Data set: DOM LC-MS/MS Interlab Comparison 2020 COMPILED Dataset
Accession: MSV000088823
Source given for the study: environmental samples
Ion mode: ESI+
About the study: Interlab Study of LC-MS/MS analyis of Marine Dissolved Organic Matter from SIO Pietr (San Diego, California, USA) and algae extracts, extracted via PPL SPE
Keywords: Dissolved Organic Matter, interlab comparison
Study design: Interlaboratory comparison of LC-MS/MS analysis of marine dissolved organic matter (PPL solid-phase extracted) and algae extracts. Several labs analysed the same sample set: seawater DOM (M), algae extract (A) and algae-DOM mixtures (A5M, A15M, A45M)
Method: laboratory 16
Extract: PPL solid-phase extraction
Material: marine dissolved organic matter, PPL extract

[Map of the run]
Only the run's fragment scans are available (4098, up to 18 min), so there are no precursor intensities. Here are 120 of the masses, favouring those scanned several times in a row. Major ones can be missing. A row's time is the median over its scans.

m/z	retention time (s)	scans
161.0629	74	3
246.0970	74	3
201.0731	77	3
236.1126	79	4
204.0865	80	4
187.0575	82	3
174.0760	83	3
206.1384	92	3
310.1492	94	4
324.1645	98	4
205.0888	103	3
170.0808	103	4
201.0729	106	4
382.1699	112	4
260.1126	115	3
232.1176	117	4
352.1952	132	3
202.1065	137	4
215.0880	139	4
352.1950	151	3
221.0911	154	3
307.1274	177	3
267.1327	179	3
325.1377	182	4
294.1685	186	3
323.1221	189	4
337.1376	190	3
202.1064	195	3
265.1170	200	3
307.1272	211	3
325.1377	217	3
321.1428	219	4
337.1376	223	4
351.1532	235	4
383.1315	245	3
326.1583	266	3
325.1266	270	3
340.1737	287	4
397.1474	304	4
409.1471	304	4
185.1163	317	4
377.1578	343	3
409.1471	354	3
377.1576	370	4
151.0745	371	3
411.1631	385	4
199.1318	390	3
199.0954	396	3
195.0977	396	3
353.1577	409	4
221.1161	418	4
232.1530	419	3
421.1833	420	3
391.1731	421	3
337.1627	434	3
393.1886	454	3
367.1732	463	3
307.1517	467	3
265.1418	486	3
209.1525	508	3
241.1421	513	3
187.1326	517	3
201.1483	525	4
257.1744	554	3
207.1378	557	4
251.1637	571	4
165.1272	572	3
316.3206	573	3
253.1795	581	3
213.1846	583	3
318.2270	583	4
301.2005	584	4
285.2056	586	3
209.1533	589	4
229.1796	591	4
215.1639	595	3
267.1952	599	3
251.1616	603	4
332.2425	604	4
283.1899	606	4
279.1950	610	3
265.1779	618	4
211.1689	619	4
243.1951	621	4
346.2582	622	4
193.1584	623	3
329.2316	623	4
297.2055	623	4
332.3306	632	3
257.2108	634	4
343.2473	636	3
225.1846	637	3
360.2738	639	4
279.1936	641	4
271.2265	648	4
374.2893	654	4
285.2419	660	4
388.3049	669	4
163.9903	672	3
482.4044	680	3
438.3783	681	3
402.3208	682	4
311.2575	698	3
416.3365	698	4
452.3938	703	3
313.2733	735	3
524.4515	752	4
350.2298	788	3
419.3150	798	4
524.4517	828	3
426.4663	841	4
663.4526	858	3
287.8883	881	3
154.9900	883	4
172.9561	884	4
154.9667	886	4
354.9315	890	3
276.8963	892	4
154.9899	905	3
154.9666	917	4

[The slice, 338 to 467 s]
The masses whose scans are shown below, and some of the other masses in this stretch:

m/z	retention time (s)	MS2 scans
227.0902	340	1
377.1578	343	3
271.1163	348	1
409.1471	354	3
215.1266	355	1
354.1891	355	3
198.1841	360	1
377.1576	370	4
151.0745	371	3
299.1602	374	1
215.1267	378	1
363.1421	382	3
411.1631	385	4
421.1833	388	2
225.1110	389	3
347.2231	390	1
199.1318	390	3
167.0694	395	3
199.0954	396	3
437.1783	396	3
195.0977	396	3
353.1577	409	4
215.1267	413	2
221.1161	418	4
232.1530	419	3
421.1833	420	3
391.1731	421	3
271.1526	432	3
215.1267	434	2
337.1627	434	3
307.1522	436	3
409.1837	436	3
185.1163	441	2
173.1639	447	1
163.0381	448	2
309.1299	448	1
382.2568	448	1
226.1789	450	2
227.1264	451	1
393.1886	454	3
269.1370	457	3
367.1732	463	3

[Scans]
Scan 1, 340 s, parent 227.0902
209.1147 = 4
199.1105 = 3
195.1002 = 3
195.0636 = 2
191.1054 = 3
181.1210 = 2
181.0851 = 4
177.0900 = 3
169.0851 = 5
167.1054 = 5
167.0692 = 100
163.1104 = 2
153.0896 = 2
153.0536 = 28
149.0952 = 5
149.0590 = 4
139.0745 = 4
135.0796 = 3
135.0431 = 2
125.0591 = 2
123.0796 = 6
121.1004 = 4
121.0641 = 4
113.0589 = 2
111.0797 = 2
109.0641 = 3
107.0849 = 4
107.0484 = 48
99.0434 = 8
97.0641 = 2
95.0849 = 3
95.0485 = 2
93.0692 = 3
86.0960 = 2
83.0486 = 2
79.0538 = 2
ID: Likely formula C11H14O5 ([M+H]+, ion C11H15O5+).
Peaks: 99.0434 C5H7O2+; 107.0484 C7H7O+; 123.0796 C8H11O+; 139.0745 C8H11O2+ (C3H4O3 lost); 149.0952 C10H13O+ (CH2O4 lost); 153.0536 C8H9O3+ (C3H6O2 lost); 167.0692 C9H11O3+ (C2H4O2 lost); 169.0851 C9H13O3+ (C2H2O2 lost); 181.0851 C10H13O3+ (CH2O2 lost)

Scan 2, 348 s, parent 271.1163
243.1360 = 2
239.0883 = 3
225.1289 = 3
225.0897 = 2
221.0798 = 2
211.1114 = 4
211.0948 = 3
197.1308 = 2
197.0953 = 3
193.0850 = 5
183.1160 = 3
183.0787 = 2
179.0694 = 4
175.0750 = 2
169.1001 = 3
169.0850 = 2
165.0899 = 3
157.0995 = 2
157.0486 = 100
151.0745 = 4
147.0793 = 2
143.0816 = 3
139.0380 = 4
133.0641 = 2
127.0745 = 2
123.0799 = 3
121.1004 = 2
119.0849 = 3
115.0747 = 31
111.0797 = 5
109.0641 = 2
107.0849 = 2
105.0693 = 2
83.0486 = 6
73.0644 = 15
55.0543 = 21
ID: Likely formula C13H18O6 ([M+H]+, ion C13H19O6+).
Peaks: 55.0543 C4H7+; 73.0644 C4H9O+; 83.0486 C5H7O+; 111.0797 C7H11O+; 115.0747 C6H11O2+; 157.0486 C7H9O4+; 179.0694 C10H11O3+ (C3H8O3 lost); 193.0850 C11H13O3+ (C2H6O3 lost)

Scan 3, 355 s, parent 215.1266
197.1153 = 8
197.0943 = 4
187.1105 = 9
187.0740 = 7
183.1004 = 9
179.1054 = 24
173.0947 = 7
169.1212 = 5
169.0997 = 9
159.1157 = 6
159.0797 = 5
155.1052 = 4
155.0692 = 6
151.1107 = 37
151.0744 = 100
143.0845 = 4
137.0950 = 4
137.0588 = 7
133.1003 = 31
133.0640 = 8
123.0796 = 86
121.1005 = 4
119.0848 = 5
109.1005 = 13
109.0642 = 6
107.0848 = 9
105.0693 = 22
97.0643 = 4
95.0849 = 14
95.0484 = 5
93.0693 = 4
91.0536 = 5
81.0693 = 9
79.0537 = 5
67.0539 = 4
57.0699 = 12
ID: Likely formula C11H18O4 ([M+H]+, ion C11H19O4+).
Peaks: 57.0699 C4H9+; 79.0537 C6H7+; 81.0693 C6H9+; 91.0536 C7H7+; 93.0693 C7H9+; 95.0484 C6H7O+; 95.0849 C7H11+; 105.0693 C8H9+; 107.0848 C8H11+; 109.0642 C7H9O+; 109.1005 C8H13+; 119.0848 C9H11+; 123.0796 C8H11O+ (C3H8O3 lost); 133.0640 C9H9O+; 133.1003 C10H13+; 137.0588 C8H9O2+; 137.0950 C9H13O+ (C2H6O3 lost); 143.0845 C11H11+; 151.0744 C9H11O2+; 151.1107 C10H15O+ (CH2O2 + H2O lost); 155.0692 C8H11O3+ (C3H8O lost); 169.1212 C10H17O2+ (CH2O2 lost); 179.1054 C11H15O2+ (2 H2O lost); 183.1004 C10H15O3+ (CH4O lost)

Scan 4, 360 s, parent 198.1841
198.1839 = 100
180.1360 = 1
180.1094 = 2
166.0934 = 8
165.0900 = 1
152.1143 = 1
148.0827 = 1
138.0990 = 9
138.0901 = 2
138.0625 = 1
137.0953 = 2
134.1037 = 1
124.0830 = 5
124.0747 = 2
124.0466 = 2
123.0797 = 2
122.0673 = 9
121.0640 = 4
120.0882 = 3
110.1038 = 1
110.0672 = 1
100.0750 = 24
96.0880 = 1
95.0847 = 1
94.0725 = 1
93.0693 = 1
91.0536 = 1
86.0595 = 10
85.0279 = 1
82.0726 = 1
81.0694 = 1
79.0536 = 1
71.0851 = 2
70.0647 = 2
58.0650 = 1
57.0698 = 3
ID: Ion formula probably C12H24NO+.

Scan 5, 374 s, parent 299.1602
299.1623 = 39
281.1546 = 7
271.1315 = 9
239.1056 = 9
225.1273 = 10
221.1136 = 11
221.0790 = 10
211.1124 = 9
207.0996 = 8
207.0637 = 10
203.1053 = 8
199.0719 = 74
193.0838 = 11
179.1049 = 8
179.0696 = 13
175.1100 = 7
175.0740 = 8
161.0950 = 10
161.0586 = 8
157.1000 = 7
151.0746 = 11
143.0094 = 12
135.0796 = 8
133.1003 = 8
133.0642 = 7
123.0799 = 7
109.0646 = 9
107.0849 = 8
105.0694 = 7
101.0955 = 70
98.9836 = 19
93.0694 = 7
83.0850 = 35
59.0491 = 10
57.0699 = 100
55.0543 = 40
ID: The ion is C12H28O6P+.
Peaks: 55.0543 C4H7+; 57.0699 C4H9+; 59.0491 C3H7O+; 83.0850 C6H11+; 93.0694 C7H9+; 98.9836 H4O4P+; 101.0955 C6H13O+; 105.0694 C8H9+; 107.0849 C8H11+; 109.0646 C7H9O+; 123.0799 C8H11O+; 133.0642 C9H9O+; 133.1003 C10H13+; 135.0796 C9H11O+; 143.0094 C2H8O5P+; 151.0746 C9H11O2+; 157.1000 C12H13+; 161.0950 C11H13O+; 199.0719 C6H16O5P+; 299.1623 precursor

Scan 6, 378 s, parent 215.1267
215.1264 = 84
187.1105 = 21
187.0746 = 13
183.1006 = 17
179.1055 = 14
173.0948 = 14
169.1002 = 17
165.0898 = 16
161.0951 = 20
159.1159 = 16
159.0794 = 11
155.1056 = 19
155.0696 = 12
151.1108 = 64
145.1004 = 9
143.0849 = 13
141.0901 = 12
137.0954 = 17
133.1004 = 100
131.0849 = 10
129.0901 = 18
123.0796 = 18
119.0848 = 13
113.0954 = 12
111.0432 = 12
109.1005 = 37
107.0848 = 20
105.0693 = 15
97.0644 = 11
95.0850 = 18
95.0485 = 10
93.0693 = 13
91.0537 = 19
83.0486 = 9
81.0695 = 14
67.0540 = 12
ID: Tentatively the lipid FA 11:2;O2 (C11H18O4, [M+H]+).
Peaks: 67.0540 C5H7+; 81.0695 C6H9+; 83.0486 C5H7O+; 91.0537 C7H7+; 93.0693 C7H9+; 95.0485 C6H7O+; 95.0850 C7H11+; 97.0644 C6H9O+; 105.0693 C8H9+; 107.0848 C8H11+; 109.1005 C8H13+; 111.0432 C6H7O2+; 113.0954 C7H13O+; 119.0848 C9H11+; 123.0796 C8H11O+ (C3H8O3 lost); 129.0901 C7H13O2+ (C4H6O2 lost); 131.0849 C10H11+; 133.1004 C10H13+; 137.0954 C9H13O+ (C2H6O3 lost); 141.0901 C8H13O2+ (C3H6O2 lost); 143.0849 C11H11+; 151.1108 C10H15O+ (CH2O2 + H2O lost); 155.0696 C8H11O3+ (C3H8O lost); 155.1056 C9H15O2+ (C2H4O2 lost); 161.0951 C11H13O+ (3 H2O lost); 165.0898 C10H13O2+; 179.1055 C11H15O2+ (2 H2O lost); 183.1006 C10H15O3+ (CH4O lost); 215.1264 precursor

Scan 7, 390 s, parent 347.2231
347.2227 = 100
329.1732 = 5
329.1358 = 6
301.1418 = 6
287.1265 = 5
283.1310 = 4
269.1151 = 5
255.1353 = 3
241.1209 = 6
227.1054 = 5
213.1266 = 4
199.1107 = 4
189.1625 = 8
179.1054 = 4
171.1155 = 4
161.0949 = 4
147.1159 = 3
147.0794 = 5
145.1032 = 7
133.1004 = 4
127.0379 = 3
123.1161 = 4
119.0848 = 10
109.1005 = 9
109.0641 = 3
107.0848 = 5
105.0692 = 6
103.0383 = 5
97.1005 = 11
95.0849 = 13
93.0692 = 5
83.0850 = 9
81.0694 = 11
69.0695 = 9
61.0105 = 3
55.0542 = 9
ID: By mass alone: 147.1159 C11H15+, 133.1004 C10H13+, 123.1161 C9H15+, 119.0848 C9H11+, 109.1005 C8H13+, 107.0848 C8H11+, 105.0692 C8H9+, 103.0383 C4H7O3+, 97.1005 C7H13+, 95.0849 C7H11+, 93.0692 C7H9+, 83.0850 C6H11+, 81.0694 C6H9+, 69.0695 C5H9+, 55.0542 C4H7+. No formula scored well. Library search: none.

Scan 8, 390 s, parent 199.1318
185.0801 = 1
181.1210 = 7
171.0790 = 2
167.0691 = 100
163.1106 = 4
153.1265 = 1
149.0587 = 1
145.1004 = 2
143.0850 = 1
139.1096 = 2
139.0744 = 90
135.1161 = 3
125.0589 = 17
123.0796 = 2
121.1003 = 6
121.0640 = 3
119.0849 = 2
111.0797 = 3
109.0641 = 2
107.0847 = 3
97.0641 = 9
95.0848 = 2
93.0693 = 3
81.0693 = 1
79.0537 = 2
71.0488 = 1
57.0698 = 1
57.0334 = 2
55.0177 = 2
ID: Likely formula C11H18O3 ([M+H]+, ion C11H19O3+).
Peaks: 97.0641 C6H9O+; 121.1003 C9H13+ (C2H6O3 lost); 125.0589 C7H9O2+ (C4H10O lost); 139.0744 C8H11O2+ (C3H8O lost); 181.1210 C11H17O2+ (H2O lost)

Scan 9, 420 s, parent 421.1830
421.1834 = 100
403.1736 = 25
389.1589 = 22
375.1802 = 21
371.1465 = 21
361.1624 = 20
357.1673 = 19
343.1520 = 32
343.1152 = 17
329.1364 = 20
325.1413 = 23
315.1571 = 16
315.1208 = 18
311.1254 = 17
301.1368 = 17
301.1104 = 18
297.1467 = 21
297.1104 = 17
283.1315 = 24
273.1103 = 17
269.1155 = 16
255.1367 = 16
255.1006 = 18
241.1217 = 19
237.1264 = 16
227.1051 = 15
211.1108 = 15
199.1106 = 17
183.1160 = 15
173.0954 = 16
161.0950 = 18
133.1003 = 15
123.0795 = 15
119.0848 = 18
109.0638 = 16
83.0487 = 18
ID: Likely formula C22H28O8 ([M+H]+, ion C22H29O8+).
Peaks: 83.0487 C5H7O+; 109.0638 C7H9O+; 119.0848 C9H11+; 123.0795 C8H11O+; 133.1003 C10H13+; 161.0950 C11H13O+; 173.0954 C12H13O+; 183.1160 C14H15+; 199.1106 C14H15O+; 211.1108 C15H15O+; 227.1051 C15H15O2+; 237.1264 C17H17O+; 241.1217 C16H17O2+; 255.1006 C16H15O3+; 255.1367 C17H19O2+; 269.1155 C17H17O3+; 273.1103 C16H17O4+; 283.1315 C18H19O3+; 297.1467 C19H21O3+; 315.1208 C18H19O5+; 315.1571 C19H23O4+; 325.1413 C20H21O4+; 329.1364 C19H21O5+ (C3H8O3 lost); 343.1520 C20H23O5+ (C2H6O3 lost); 357.1673 C21H25O5+ (CH2O2 + H2O lost); 361.1624 C20H25O6+ (C2H4O2 lost); 371.1465 C21H23O6+; 375.1802 C21H27O6+ (CH2O2 lost); 389.1589 C21H25O7+ (CH4O lost); 403.1736 C22H27O7+ (H2O lost); 421.1834 precursor

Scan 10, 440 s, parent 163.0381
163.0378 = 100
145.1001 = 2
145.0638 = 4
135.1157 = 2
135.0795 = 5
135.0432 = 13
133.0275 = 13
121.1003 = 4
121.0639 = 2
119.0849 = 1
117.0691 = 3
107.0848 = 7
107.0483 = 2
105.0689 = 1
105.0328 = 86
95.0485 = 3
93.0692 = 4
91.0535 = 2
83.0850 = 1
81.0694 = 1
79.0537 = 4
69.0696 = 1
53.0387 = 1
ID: The ion is C9H7O3+.
Peaks: 79.0537 C6H7+ (C3O3 lost); 105.0328 C7H5O+ (C2H2O2 lost); 133.0275 C8H5O2+ (CH2O lost); 135.0432 C8H7O2+ (CO lost); 163.0378 precursor

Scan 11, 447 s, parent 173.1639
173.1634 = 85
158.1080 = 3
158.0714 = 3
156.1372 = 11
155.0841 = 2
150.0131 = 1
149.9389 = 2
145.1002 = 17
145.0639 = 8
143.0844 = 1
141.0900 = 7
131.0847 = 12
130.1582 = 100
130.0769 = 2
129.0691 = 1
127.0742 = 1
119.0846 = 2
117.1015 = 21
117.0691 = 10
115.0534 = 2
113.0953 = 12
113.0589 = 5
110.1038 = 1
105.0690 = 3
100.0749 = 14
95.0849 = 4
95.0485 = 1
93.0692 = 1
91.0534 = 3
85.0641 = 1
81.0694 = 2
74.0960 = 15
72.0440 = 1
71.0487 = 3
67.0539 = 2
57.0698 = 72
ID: Likely formula C9H20N2O ([M+H]+, ion C9H21N2O+).
Peaks: 57.0698 C4H9+; 74.0960 C4H12N+ (C5H9NO lost); 100.0749 C5H10NO+ (C4H11N lost); 113.0953 C7H13O+ (C2H8N2 lost); 117.1015 C5H13N2O+ (C4H8 lost); 130.1582 C8H20N+ (HNCO lost); 156.1372 C9H18NO+ (NH3 lost); 173.1634 precursor
Chance of each structure for C9H20N2O [M+H]+: 1,1-dibutylurea, CCCCN(CCCC)C(N)=O: 0.20; other: 0.80

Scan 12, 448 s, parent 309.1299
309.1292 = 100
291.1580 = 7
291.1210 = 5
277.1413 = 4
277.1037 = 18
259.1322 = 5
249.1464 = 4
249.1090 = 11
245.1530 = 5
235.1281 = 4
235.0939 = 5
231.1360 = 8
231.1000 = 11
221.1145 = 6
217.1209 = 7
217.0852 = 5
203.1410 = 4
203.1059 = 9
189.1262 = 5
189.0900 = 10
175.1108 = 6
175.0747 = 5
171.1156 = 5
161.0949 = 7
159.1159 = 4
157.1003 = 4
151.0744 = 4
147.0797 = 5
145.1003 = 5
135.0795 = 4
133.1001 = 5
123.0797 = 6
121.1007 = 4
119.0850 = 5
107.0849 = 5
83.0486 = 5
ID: Ion formula probably C14H22NaO6+. This ion alone may not settle the call.
Peaks: 83.0486 C5H7O+; 107.0849 C8H11+; 119.0850 C9H11+; 121.1007 C9H13+; 123.0797 C8H11O+; 133.1001 C10H13+; 135.0795 C9H11O+; 145.1003 C11H13+; 147.0797 C10H11O+; 151.0744 C9H11O2+; 157.1003 C12H13+; 159.1159 C12H15+; 161.0949 C11H13O+; 171.1156 C13H15+; 175.0747 C11H11O2+; 175.1108 C12H15O+; 189.0900 C12H13O2+; 189.1262 C13H17O+; 203.1059 C13H15O2+; 203.1410 C12H20NaO+; 217.0852 C13H13O3+; 217.1209 C14H17O2+; 221.1145 C11H18NaO3+ (C3H4O3 lost); 231.1000 C14H15O3+; 231.1360 C13H20NaO2+ (CH2O4 lost); 235.0939 C11H16NaO4+ (C3H6O2 lost); 249.1090 C12H18NaO4+ (C2H4O2 lost); 277.1037 C13H18NaO5+ (CH4O lost); 309.1292 precursor

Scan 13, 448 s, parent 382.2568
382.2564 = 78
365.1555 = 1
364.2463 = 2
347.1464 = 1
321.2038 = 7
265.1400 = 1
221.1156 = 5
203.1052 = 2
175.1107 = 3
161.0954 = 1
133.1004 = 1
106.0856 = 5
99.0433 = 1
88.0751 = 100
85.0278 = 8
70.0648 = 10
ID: Likely formula C21H35NO5 ([M+H]+, ion C21H36NO5+).
Peaks: 70.0648 C4H8N+; 85.0278 C4H5O2+; 88.0751 C4H10NO+; 106.0856 C4H12NO2+; 382.2564 precursor

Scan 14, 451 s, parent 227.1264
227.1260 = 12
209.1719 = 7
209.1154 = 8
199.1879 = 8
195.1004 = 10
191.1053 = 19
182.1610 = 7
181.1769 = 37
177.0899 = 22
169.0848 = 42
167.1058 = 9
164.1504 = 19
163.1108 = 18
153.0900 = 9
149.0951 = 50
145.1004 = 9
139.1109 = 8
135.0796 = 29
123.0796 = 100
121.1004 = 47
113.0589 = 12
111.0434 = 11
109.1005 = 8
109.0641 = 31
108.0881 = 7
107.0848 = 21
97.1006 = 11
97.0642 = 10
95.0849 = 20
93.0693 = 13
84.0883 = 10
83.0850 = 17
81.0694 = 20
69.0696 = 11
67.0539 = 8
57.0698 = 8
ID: Likely formula C12H18O4 ([M+H]+, ion C12H19O4+).
Peaks: 57.0698 C4H9+; 67.0539 C5H7+; 69.0696 C5H9+; 81.0694 C6H9+; 83.0850 C6H11+; 93.0693 C7H9+; 95.0849 C7H11+; 97.0642 C6H9O+; 97.1006 C7H13+; 107.0848 C8H11+; 109.0641 C7H9O+; 109.1005 C8H13+; 111.0434 C6H7O2+; 113.0589 C6H9O2+; 121.1004 C9H13+; 123.0796 C8H11O+; 135.0796 C9H11O+ (C3H8O3 lost); 139.1109 C9H15O+ (C3H4O3 lost); 145.1004 C11H13+; 149.0951 C10H13O+ (C2H6O3 lost); 153.0900 C9H13O2+ (C3H6O2 lost); 163.1108 C11H15O+ (CH2O2 + H2O lost); 167.1058 C10H15O2+ (C2H4O2 lost); 169.0848 C9H13O3+ (C3H6O lost); 177.0899 C11H13O2+; 191.1053 C12H15O2+ (2 H2O lost); 195.1004 C11H15O3+ (CH4O lost); 227.1260 precursor

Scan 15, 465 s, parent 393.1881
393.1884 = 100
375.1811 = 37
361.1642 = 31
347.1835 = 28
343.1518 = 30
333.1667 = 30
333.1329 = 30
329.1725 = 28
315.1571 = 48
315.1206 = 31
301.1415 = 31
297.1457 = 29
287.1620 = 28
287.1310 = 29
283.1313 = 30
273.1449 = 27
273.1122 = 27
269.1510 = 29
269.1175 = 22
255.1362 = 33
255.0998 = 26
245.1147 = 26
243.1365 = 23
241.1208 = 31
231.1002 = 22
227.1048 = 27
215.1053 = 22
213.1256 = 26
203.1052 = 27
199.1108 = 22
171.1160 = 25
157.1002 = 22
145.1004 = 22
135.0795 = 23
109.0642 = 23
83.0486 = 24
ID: Likely formula C21H28O7 ([M+H]+, ion C21H29O7+).
Peaks: 83.0486 C5H7O+; 109.0642 C7H9O+; 135.0795 C9H11O+; 145.1004 C11H13+; 157.1002 C12H13+; 171.1160 C13H15+; 199.1108 C14H15O+; 203.1052 C13H15O2+; 215.1053 C14H15O2+; 231.1002 C14H15O3+; 241.1208 C16H17O2+; 243.1365 C16H19O2+; 255.1362 C17H19O2+; 273.1122 C16H17O4+; 283.1313 C18H19O3+; 301.1415 C18H21O4+ (C3H8O3 lost); 315.1206 C18H19O5+; 315.1571 C19H23O4+ (C2H6O3 lost); 329.1725 C20H25O4+ (CH2O2 + H2O lost); 333.1329 C18H21O6+ (C3H8O lost); 343.1518 C20H23O5+; 347.1835 C20H27O5+ (CH2O2 lost); 361.1642 C20H25O6+ (CH4O lost); 393.1884 precursor

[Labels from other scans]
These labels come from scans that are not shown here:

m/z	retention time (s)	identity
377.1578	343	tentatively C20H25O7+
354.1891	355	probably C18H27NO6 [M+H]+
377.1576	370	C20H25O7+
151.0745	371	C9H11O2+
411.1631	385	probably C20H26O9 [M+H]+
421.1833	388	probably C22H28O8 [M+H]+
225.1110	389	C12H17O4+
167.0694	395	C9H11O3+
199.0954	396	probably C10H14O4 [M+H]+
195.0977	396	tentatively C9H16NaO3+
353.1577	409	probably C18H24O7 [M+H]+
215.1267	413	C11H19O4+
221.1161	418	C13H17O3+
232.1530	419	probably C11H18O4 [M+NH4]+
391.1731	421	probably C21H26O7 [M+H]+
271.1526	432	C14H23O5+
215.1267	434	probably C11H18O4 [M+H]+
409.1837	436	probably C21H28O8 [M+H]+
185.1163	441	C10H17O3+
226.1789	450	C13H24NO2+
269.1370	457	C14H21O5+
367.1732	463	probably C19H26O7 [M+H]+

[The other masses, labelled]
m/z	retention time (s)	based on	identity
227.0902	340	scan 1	probably C11H14O5 [M+H]+
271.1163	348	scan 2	probably C13H18O6 [M+H]+
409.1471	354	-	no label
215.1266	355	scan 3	probably C11H18O4 [M+H]+
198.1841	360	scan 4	tentatively C12H24NO+
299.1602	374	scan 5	C12H28O6P+
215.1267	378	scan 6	tentatively FA 11:2;O2, C11H18O4 [M+H]+
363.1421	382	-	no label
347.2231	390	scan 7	no label
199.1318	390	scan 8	probably C11H18O3 [M+H]+
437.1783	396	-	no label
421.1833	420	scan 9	probably C22H28O8 [M+H]+
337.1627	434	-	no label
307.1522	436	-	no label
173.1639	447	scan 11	probably C9H20N2O [M+H]+
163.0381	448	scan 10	C9H7O3+
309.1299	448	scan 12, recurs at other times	tentatively C14H22NaO6+ (perhaps background, or a peak's tail)
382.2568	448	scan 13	probably C21H35NO5 [M+H]+
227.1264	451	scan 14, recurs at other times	probably C12H18O4 [M+H]+ (perhaps background, or a peak's tail)
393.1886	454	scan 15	probably C21H28O7 [M+H]+